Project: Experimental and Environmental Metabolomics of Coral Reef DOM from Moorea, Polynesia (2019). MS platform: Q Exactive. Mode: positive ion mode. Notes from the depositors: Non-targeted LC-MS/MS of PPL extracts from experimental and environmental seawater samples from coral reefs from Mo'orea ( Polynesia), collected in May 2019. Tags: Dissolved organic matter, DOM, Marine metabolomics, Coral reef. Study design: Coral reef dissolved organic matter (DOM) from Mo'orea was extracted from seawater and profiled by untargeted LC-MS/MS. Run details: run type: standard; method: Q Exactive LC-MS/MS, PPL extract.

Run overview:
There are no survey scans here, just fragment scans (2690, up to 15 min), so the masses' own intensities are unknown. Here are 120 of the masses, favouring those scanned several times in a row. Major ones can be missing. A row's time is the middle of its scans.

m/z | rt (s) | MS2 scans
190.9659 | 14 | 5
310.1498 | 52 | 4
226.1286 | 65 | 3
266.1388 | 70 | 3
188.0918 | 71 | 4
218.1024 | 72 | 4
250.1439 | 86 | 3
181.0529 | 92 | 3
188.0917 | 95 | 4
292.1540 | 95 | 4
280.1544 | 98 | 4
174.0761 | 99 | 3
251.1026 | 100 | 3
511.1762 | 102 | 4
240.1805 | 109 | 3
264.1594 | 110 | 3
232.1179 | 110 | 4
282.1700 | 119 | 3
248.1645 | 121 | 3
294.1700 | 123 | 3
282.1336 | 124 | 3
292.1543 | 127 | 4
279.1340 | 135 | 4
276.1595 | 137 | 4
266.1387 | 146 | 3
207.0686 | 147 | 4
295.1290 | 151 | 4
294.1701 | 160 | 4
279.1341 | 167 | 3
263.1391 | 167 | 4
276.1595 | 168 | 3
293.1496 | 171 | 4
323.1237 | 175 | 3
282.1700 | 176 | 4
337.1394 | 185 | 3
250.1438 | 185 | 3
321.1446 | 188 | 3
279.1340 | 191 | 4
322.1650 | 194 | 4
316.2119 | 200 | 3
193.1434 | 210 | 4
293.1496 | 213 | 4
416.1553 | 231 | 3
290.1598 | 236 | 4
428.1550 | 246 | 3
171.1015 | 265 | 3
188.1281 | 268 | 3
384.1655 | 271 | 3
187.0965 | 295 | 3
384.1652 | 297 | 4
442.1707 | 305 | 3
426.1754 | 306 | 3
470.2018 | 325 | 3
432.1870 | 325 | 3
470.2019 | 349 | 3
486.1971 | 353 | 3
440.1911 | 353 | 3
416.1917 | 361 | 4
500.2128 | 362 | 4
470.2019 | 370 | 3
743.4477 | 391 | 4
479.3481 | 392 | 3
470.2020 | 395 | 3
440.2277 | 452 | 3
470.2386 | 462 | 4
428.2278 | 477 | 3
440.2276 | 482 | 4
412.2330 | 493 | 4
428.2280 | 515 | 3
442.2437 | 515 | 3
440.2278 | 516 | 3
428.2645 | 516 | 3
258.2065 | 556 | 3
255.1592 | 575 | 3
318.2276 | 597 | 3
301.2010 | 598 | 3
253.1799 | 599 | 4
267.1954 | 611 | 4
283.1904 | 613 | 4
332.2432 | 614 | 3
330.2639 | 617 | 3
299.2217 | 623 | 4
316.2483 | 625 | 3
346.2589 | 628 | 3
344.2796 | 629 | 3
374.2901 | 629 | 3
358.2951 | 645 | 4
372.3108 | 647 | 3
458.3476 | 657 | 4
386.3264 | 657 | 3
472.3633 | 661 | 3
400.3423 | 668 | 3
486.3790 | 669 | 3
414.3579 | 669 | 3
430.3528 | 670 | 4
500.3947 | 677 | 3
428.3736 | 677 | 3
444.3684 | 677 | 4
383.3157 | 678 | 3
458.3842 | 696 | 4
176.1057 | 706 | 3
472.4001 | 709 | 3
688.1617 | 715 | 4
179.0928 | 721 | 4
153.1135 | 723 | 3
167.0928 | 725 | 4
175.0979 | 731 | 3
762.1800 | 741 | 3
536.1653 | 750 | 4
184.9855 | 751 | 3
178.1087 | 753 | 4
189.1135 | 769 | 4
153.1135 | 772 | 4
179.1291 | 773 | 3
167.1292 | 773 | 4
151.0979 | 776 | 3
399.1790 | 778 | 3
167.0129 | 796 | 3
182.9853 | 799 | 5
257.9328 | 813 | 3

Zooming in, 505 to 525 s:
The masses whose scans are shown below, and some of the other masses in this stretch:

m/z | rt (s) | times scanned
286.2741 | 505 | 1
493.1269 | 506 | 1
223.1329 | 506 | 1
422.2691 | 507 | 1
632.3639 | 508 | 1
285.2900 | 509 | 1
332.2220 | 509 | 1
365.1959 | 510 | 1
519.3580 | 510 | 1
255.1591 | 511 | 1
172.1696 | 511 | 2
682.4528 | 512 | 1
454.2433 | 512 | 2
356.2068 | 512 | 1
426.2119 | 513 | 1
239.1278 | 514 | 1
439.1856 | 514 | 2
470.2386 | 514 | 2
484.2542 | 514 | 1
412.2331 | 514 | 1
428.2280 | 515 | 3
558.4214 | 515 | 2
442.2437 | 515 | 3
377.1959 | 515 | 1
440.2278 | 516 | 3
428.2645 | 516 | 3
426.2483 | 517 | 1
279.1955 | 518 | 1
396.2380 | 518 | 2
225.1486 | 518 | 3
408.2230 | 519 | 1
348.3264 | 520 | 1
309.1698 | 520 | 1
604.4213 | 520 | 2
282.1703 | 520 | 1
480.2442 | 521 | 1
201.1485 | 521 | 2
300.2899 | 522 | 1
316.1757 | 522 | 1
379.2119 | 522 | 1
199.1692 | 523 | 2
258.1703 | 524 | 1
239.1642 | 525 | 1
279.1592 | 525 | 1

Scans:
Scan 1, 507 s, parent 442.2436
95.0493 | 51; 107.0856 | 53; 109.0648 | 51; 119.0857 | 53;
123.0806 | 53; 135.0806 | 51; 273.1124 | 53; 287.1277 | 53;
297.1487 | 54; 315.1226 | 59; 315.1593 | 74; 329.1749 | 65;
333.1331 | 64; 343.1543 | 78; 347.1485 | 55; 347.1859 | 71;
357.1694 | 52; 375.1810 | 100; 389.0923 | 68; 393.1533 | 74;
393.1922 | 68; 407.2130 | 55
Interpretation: C22H36NO8+; most likely C22H32O8 as [M+NH4]+. No structure assigned.
Peak assignments:
375.1810: C21H27O6+
357.1694: C21H25O5+
347.1859: C20H27O5+
347.1485: C19H23O6+
343.1543: C20H23O5+
329.1749: C20H25O4+
315.1593: C19H23O4+
297.1487: C19H21O3+
135.0806: C9H11O+
123.0806: C8H11O+
119.0857: C9H11+
109.0648: C7H9O+
107.0856: C8H11+
95.0493: C6H7O+

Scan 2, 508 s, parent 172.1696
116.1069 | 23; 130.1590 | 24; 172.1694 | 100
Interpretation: C10H22NO+; most likely C10H21NO as [M+H]+. No structure assigned.
Peak assignments:
172.1694: precursor
130.1590: C8H20N+
116.1069: C6H14NO+
Chance of each structure for C10H21NO [M+H]+:
N,N-Dibutylacetamide, CCCCN(CCCC)C(C)=O (0.39)
something else (0.61)

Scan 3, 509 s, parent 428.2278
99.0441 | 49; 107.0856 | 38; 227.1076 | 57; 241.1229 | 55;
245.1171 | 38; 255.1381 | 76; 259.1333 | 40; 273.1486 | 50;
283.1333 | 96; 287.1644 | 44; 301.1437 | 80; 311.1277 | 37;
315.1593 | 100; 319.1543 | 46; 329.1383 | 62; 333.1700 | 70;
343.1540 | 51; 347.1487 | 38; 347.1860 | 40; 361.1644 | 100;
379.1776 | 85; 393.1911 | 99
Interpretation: C21H34NO8+; most likely C21H30O8 as [M+NH4]+. No structure assigned.
Peak assignments:
393.1911: C21H29O7+
361.1644: C20H25O6+
347.1860: C20H27O5+
347.1487: C19H23O6+
343.1540: C20H23O5+
333.1700: C19H25O5+
329.1383: C19H21O5+
319.1543: C18H23O5+
315.1593: C19H23O4+
311.1277: C19H19O4+
301.1437: C18H21O4+
287.1644: C18H23O3+
283.1333: C18H19O3+
227.1076: C15H15O2+
107.0856: C8H11+
99.0441: C5H7O2+

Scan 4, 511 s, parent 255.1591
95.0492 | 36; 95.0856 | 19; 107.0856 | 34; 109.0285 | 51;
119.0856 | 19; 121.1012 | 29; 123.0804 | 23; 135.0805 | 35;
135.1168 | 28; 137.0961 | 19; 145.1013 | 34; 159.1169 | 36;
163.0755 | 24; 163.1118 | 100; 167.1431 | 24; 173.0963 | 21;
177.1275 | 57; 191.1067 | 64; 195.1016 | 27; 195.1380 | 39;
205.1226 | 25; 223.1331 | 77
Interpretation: C14H23O4+; most likely C14H22O4 as [M+H]+. No structure assigned.
Peak assignments:
223.1331: C13H19O3+
205.1226: C13H17O2+
195.1380: C12H19O2+
195.1016: C11H15O3+
191.1067: C12H15O2+
177.1275: C12H17O+
173.0963: C12H13O+
167.1431: C11H19O+
163.1118: C11H15O+
159.1169: C12H15+
145.1013: C11H13+
137.0961: C9H13O+
135.1168: C10H15+
135.0805: C9H11O+
123.0804: C8H11O+
121.1012: C9H13+
119.0856: C9H11+
109.0285: C6H5O2+
107.0856: C8H11+
95.0856: C7H11+
95.0492: C6H7O+

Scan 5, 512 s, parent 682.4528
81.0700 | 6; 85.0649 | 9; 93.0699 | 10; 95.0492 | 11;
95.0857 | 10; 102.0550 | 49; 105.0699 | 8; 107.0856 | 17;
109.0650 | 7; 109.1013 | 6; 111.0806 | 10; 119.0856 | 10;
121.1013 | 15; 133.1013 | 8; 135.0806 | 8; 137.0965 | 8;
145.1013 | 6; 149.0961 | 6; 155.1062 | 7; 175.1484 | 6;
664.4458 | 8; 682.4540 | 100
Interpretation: The ion is C37H64NO10+.
Peak assignments:
682.4540: precursor
175.1484: C13H19+
155.1062: C9H15O2+
149.0961: C10H13O+
145.1013: C11H13+
137.0965: C9H13O+
135.0806: C9H11O+
133.1013: C10H13+
121.1013: C9H13+
119.0856: C9H11+
111.0806: C7H11O+
109.1013: C8H13+
109.0650: C7H9O+
107.0856: C8H11+
105.0699: C8H9+
102.0550: C4H8NO2+
95.0857: C7H11+
95.0492: C6H7O+
93.0699: C7H9+
85.0649: C5H9O+
81.0700: C6H9+

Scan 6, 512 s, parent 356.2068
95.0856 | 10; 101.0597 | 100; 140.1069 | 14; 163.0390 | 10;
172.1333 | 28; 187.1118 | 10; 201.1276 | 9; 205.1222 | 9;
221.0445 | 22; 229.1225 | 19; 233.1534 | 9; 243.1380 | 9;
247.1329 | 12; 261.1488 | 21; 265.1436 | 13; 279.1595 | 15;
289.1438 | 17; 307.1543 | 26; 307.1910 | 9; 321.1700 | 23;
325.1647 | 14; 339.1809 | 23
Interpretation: The ion is C18H30NO6+.
Peak assignments:
339.1809: C18H27O6+
325.1647: C17H25O6+
321.1700: C18H25O5+
307.1543: C17H23O5+
289.1438: C17H21O4+
279.1595: C16H23O4+
265.1436: C15H21O4+
261.1488: C16H21O3+
247.1329: C15H19O3+
243.1380: C16H19O2+
233.1534: C15H21O2+
229.1225: C15H17O2+
205.1222: C13H17O2+
187.1118: C13H15O+
172.1333: C9H18NO2+
163.0390: C9H7O3+
101.0597: C5H9O2+
95.0856: C7H11+

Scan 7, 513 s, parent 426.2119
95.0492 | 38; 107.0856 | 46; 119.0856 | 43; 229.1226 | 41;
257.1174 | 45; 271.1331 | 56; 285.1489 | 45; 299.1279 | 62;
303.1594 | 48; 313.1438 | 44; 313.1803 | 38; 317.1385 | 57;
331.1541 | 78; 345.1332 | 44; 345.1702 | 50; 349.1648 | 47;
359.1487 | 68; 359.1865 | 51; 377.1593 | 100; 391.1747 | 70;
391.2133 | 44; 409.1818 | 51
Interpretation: C21H32NO8+; most likely C21H28O8 as [M+NH4]+. No structure assigned.
Peak assignments:
391.1747: C21H27O7+
377.1593: C20H25O7+
359.1487: C20H23O6+
349.1648: C19H25O6+
345.1702: C20H25O5+
345.1332: C19H21O6+
331.1541: C19H23O5+
317.1385: C18H21O5+
313.1803: C20H25O3+
313.1438: C19H21O4+
303.1594: C18H23O4+
299.1279: C18H19O4+
285.1489: C18H21O3+
229.1226: C15H17O2+
119.0856: C9H11+
107.0856: C8H11+
95.0492: C6H7O+

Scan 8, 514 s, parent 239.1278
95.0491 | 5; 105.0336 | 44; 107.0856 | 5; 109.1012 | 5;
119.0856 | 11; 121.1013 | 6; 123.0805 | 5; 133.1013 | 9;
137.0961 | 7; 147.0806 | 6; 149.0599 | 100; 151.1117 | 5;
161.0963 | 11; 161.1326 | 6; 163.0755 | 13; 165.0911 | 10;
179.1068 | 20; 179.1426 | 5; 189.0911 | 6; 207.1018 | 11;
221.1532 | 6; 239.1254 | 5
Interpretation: C13H19O4+; most likely C13H18O4 as [M+H]+. No structure assigned. Class: Benzene and substituted derivatives.
Peak assignments:
239.1254: precursor
207.1018: C12H15O3+
189.0911: C12H13O2+
179.1068: C11H15O2+
165.0911: C10H13O2+
163.0755: C10H11O2+
161.1326: C12H17+
161.0963: C11H13O+
151.1117: C10H15O+
149.0599: C9H9O2+
147.0806: C10H11O+
137.0961: C9H13O+
133.1013: C10H13+
123.0805: C8H11O+
121.1013: C9H13+
119.0856: C9H11+
109.1012: C8H13+
107.0856: C8H11+
105.0336: C7H5O+
95.0491: C6H7O+

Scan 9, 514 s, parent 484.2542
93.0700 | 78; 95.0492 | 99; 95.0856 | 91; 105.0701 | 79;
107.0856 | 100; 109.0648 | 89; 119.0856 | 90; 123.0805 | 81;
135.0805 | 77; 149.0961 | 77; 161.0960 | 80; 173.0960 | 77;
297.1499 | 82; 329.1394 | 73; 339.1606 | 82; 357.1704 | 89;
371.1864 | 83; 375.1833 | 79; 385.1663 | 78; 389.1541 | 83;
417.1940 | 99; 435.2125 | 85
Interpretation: C24H38NO9+; most likely C24H34O9 as [M+NH4]+. No structure assigned.
Peak assignments:
371.1864: C22H27O5+
357.1704: C21H25O5+
173.0960: C12H13O+
161.0960: C11H13O+
149.0961: C10H13O+
135.0805: C9H11O+
123.0805: C8H11O+
119.0856: C9H11+
109.0648: C7H9O+
107.0856: C8H11+
105.0701: C8H9+
95.0856: C7H11+
95.0492: C6H7O+
93.0700: C7H9+

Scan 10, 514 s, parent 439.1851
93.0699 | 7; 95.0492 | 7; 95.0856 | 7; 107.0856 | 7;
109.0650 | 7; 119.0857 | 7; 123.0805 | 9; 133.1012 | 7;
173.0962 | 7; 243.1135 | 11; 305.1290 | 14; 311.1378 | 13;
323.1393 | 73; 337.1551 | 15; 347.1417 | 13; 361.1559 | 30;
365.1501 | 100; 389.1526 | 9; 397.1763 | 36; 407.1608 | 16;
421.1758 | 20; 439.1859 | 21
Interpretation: C24H27N2O6+; most likely C24H26N2O6 as [M+H]+. No structure assigned.
Peak assignments:
439.1859: precursor
421.1758: C24H25N2O5+
407.1608: C23H23N2O5+
397.1763: C22H25N2O5+
365.1501: C21H21N2O4+
337.1551: C20H21N2O3+
323.1393: C19H19N2O3+
305.1290: C19H17N2O2+
243.1135: C14H15N2O2+
173.0962: C12H13O+
133.1012: C10H13+
123.0805: C8H11O+
119.0857: C9H11+
109.0650: C7H9O+
107.0856: C8H11+
95.0856: C7H11+
95.0492: C6H7O+
93.0699: C7H9+

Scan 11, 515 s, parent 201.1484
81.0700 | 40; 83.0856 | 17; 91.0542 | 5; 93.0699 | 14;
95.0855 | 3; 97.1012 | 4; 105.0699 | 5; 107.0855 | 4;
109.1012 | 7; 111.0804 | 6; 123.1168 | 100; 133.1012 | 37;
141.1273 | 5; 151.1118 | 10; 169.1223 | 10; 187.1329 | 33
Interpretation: The ion is C11H21O3+.
Peak assignments:
187.1329: C10H19O3+
169.1223: C10H17O2+
151.1118: C10H15O+
141.1273: C9H17O+
133.1012: C10H13+
123.1168: C9H15+
111.0804: C7H11O+
109.1012: C8H13+
107.0855: C8H11+
105.0699: C8H9+
93.0699: C7H9+
91.0542: C7H7+
83.0856: C6H11+
81.0700: C6H9+

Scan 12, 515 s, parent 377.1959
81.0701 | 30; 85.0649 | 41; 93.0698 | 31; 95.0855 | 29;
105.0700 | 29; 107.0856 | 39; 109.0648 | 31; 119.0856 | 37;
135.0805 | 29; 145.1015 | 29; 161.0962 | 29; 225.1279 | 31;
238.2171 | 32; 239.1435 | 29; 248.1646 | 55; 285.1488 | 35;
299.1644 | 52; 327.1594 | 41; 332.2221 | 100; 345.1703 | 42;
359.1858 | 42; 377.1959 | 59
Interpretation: The ion is C21H29O6+.
Peak assignments:
377.1959: precursor
359.1858: C21H27O5+
345.1703: C20H25O5+
327.1594: C20H23O4+
299.1644: C19H23O3+
285.1488: C18H21O3+
239.1435: C17H19O+
225.1279: C16H17O+
161.0962: C11H13O+
145.1015: C11H13+
135.0805: C9H11O+
119.0856: C9H11+
109.0648: C7H9O+
107.0856: C8H11+
105.0700: C8H9+
95.0855: C7H11+
93.0698: C7H9+
85.0649: C5H9O+
81.0701: C6H9+

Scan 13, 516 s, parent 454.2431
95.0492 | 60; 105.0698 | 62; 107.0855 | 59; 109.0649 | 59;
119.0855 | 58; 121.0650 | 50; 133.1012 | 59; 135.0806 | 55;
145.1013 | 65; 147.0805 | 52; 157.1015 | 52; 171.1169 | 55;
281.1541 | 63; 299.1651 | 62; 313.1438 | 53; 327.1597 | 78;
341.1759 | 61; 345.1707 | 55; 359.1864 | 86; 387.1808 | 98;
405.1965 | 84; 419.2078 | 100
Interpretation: C23H36NO8+; most likely C23H32O8 as [M+NH4]+. No structure assigned. This scan alone may not settle the call.
Peak assignments:
419.2078: C23H31O7+
387.1808: C22H27O6+
359.1864: C21H27O5+
345.1707: C20H25O5+
341.1759: C21H25O4+
327.1597: C20H23O4+
171.1169: C13H15+
157.1015: C12H13+
147.0805: C10H11O+
145.1013: C11H13+
135.0806: C9H11O+
133.1012: C10H13+
121.0650: C8H9O+
119.0855: C9H11+
109.0649: C7H9O+
107.0855: C8H11+
105.0698: C8H9+
95.0492: C6H7O+

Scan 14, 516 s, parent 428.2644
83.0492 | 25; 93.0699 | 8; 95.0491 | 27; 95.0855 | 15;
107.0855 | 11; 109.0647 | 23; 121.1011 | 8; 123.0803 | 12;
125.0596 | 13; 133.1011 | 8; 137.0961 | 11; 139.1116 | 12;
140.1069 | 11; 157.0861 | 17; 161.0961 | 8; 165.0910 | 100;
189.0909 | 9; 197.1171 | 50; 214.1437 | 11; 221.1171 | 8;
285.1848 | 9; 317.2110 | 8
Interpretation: The ion is C22H38NO7+.
Peak assignments:
317.2110: C20H29O3+
285.1848: C19H25O2+
221.1171: C13H17O3+
214.1437: C11H20NO3+
197.1171: C11H17O3+
189.0909: C12H13O2+
165.0910: C10H13O2+
161.0961: C11H13O+
157.0861: C8H13O3+
140.1069: C8H14NO+
139.1116: C9H15O+
137.0961: C9H13O+
133.1011: C10H13+
125.0596: C7H9O2+
123.0803: C8H11O+
121.1011: C9H13+
109.0647: C7H9O+
107.0855: C8H11+
95.0855: C7H11+
95.0491: C6H7O+
93.0699: C7H9+
83.0492: C5H7O+

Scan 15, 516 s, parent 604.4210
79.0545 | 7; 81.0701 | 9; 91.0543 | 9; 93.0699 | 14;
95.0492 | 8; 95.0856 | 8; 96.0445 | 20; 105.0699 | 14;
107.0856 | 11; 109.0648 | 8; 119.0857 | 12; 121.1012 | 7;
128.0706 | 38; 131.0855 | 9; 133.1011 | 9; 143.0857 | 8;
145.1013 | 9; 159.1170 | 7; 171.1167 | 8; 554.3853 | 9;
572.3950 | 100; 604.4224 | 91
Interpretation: The ion is C35H58NO7+.
Peak assignments:
604.4224: precursor
572.3950: C34H54NO6+
554.3853: C34H52NO5+
171.1167: C13H15+
159.1170: C12H15+
145.1013: C11H13+
143.0857: C11H11+
133.1011: C10H13+
131.0855: C10H11+
128.0706: C6H10NO2+
121.1012: C9H13+
119.0857: C9H11+
109.0648: C7H9O+
107.0856: C8H11+
105.0699: C8H9+
96.0445: C5H6NO+
95.0856: C7H11+
95.0492: C6H7O+
93.0699: C7H9+
91.0543: C7H7+
81.0701: C6H9+
79.0545: C6H7+

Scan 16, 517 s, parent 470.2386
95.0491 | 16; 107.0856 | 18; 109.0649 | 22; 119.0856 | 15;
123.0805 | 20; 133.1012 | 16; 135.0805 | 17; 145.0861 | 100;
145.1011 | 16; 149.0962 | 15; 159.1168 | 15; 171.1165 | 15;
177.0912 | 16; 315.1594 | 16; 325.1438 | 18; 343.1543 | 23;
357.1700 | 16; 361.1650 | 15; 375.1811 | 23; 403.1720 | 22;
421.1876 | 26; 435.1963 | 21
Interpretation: C23H36NO9+; most likely C23H32O9 as [M+NH4]+. No structure assigned.
Peak assignments:
375.1811: C21H27O6+
361.1650: C20H25O6+
357.1700: C21H25O5+
343.1543: C20H23O5+
325.1438: C20H21O4+
177.0912: C11H13O2+
171.1165: C13H15+
159.1168: C12H15+
149.0962: C10H13O+
145.1011: C11H13+
145.0861: C7H13O3+
135.0805: C9H11O+
133.1012: C10H13+
123.0805: C8H11O+
119.0856: C9H11+
109.0649: C7H9O+
107.0856: C8H11+
95.0491: C6H7O+

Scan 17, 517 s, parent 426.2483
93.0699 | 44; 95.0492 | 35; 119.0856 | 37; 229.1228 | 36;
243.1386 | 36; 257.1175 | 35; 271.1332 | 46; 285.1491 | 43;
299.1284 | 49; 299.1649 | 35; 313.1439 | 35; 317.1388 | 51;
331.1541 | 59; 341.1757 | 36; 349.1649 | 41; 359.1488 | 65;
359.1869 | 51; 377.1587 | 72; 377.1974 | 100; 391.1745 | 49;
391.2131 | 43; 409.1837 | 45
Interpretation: C22H36NO7+; most likely C22H32O7 as [M+NH4]+. No structure assigned.
Peak assignments:
349.1649: C19H25O6+
341.1757: C21H25O4+
331.1541: C19H23O5+
313.1439: C19H21O4+
299.1649: C19H23O3+
229.1228: C15H17O2+
119.0856: C9H11+
95.0492: C6H7O+
93.0699: C7H9+

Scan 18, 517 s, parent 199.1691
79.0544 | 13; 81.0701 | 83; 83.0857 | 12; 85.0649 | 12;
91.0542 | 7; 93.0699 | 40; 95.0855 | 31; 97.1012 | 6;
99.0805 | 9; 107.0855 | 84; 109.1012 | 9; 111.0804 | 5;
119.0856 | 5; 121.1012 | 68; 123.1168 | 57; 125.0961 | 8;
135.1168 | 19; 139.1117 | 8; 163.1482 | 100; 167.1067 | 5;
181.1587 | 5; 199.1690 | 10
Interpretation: The ion is C12H23O2+.
Peak assignments:
199.1690: precursor
181.1587: C12H21O+
163.1482: C12H19+
139.1117: C9H15O+
135.1168: C10H15+
125.0961: C8H13O+
123.1168: C9H15+
121.1012: C9H13+
119.0856: C9H11+
111.0804: C7H11O+
109.1012: C8H13+
107.0855: C8H11+
99.0805: C6H11O+
97.1012: C7H13+
95.0855: C7H11+
93.0699: C7H9+
91.0542: C7H7+
85.0649: C5H9O+
83.0857: C6H11+
81.0701: C6H9+
79.0544: C6H7+

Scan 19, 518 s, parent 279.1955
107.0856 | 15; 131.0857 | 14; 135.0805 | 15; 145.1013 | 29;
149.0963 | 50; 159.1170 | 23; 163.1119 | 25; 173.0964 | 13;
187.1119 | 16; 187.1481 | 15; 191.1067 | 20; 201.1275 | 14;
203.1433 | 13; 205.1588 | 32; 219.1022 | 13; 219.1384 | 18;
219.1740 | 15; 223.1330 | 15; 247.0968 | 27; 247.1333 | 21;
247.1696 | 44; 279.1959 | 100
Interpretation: The ion is C17H27O3+.
Peak assignments:
279.1959: precursor
247.1696: C16H23O2+
223.1330: C13H19O3+
219.1740: C15H23O+
219.1384: C14H19O2+
205.1588: C14H21O+
203.1433: C14H19O+
201.1275: C14H17O+
191.1067: C12H15O2+
187.1481: C14H19+
163.1119: C11H15O+
159.1170: C12H15+
149.0963: C10H13O+
145.1013: C11H13+
135.0805: C9H11O+
131.0857: C10H11+
107.0856: C8H11+

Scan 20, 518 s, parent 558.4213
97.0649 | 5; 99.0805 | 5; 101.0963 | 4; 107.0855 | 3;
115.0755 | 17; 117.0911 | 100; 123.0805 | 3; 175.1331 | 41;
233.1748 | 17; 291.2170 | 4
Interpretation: [M+NH4]+ of C27H56O10; best candidate, uncertain: PPG (9), CC(O)COC(C)COC(C)COC(C)COC(C)COC(C)COC(C)COC(C)COC(C)CO.
Peak assignments:
233.1748: C12H25O4+
175.1331: C9H19O3+
117.0911: C6H13O2+
115.0755: C6H11O2+
101.0963: C6H13O+
99.0805: C6H11O+
97.0649: C6H9O+
Chance of each structure for C27H56O10 [M+NH4]+:
PPG (9), CC(O)COC(C)COC(C)COC(C)COC(C)COC(C)COC(C)COC(C)COC(C)CO (0.65)
something else (0.35)

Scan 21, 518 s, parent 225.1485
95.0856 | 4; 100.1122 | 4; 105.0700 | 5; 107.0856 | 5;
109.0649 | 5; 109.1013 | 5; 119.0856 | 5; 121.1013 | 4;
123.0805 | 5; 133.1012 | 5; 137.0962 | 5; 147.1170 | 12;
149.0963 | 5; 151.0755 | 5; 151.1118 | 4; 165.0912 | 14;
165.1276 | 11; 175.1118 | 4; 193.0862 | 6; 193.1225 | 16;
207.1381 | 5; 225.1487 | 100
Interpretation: C13H21O3+; most likely C13H20O3 as [M+H]+. No structure assigned.
Peak assignments:
225.1487: precursor
207.1381: C13H19O2+
193.1225: C12H17O2+
175.1118: C12H15O+
165.1276: C11H17O+
165.0912: C10H13O2+
151.1118: C10H15O+
151.0755: C9H11O2+
149.0963: C10H13O+
147.1170: C11H15+
137.0962: C9H13O+
133.1012: C10H13+
123.0805: C8H11O+
121.1013: C9H13+
119.0856: C9H11+
109.1013: C8H13+
109.0649: C7H9O+
107.0856: C8H11+
105.0700: C8H9+
95.0856: C7H11+

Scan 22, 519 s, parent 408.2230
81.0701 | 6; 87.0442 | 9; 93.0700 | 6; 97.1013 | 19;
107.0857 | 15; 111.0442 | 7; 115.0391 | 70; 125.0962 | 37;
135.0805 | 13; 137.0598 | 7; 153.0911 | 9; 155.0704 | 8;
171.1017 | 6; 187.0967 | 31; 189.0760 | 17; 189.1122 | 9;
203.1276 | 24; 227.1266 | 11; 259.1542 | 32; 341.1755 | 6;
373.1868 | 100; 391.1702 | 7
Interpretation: C18H34NO9+; most likely C18H30O9 as [M+NH4]+. No structure assigned.
Peak assignments:
373.1868: C18H29O8+
259.1542: C13H23O5+
203.1276: C10H19O4+
189.1122: C9H17O4+
189.0760: C8H13O5+
187.0967: C9H15O4+
171.1017: C9H15O3+
155.0704: C8H11O3+
153.0911: C9H13O2+
137.0598: C8H9O2+
135.0805: C9H11O+
125.0962: C8H13O+
115.0391: C5H7O3+
111.0442: C6H7O2+
107.0857: C8H11+
97.1013: C7H13+
93.0700: C7H9+
87.0442: C4H7O2+
81.0701: C6H9+

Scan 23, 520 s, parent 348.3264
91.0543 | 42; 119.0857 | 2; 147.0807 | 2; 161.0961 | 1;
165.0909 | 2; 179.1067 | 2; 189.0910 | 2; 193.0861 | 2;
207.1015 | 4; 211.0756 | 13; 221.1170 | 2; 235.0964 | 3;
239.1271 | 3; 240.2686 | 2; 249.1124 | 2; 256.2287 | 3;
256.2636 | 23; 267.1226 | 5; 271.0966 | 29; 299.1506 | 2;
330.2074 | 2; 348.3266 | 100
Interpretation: C23H42NO+; most likely C23H42NO as [M]+. No structure assigned.
Peak assignments:
348.3266: precursor
256.2636: C16H34NO+
240.2686: C16H34N+
119.0857: C9H11+
91.0543: C7H7+
Chance of each structure for C23H42NO [M]+:
C[N+](C)(CCCCCCCCCCCCCCO)Cc1ccccc1 (in silico) (0.10)
something else (0.90)

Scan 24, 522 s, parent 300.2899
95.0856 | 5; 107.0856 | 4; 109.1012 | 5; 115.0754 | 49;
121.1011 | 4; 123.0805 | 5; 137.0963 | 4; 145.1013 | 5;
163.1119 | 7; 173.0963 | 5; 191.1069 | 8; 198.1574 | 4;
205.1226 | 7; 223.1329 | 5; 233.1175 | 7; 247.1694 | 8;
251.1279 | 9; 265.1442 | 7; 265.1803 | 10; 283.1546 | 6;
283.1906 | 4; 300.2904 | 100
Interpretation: Tentative composition C18H38NO2+.

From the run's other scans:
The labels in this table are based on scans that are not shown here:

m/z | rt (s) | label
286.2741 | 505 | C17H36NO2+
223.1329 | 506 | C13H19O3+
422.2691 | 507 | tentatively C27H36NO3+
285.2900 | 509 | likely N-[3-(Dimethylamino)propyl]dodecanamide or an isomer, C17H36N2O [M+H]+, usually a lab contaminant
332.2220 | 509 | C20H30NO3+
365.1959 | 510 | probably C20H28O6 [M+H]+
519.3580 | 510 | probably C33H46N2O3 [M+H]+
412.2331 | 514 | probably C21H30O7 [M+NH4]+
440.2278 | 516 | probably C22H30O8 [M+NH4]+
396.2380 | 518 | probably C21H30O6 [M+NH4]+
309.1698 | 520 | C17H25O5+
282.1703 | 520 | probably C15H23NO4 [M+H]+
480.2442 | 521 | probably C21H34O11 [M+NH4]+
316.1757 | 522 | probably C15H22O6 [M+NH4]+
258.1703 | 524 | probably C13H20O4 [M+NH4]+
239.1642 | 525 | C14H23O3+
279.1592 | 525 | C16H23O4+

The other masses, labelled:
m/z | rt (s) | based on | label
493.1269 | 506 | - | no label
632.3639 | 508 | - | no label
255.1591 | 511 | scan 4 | probably C14H22O4 [M+H]+
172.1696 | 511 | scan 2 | probably C10H21NO [M+H]+
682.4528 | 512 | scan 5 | C37H64NO10+
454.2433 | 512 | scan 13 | probably C23H32O8 [M+NH4]+
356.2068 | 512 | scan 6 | C18H30NO6+
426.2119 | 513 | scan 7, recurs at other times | probably C21H28O8 [M+NH4]+ (perhaps background, or a peak's tail)
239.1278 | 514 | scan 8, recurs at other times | probably C13H18O4 [M+H]+ (perhaps background, or a peak's tail)
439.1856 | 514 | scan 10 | probably C24H26N2O6 [M+H]+
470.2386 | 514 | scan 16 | probably C23H32O9 [M+NH4]+
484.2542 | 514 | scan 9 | probably C24H34O9 [M+NH4]+
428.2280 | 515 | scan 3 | probably C21H30O8 [M+NH4]+
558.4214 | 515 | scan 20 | tentatively PPG (9), C27H56O10 [M+NH4]+, usually a lab contaminant
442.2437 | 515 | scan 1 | probably C22H32O8 [M+NH4]+
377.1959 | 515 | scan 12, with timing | probably [M+H-H2O]+ of the molecule that gives 412.2331 (C21H30O7)
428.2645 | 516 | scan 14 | C22H38NO7+
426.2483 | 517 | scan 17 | probably C22H32O7 [M+NH4]+
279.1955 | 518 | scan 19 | C17H27O3+
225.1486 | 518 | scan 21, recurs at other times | probably C13H20O3 [M+H]+ (perhaps background, or a peak's tail)
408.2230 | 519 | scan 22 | probably C18H30O9 [M+NH4]+
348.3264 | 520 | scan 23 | probably C23H42NO [M]+
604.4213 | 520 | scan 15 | C35H58NO7+
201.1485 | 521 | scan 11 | C11H21O3+
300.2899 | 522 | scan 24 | tentatively C18H38NO2+
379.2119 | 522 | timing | probably [M+H]+ of the molecule that gives 396.2380 (C21H30O6)
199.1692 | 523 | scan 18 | C12H23O2+

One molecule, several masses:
- At 514 s, 2 masses probably come from one molecule, C21H30O7: 412.2331 [M+NH4]+ and 377.1959 [M+H-H2O]+.
- At 518 s, 2 masses probably come from one molecule, C21H30O6: 396.2380 [M+NH4]+ and 379.2119 [M+H]+.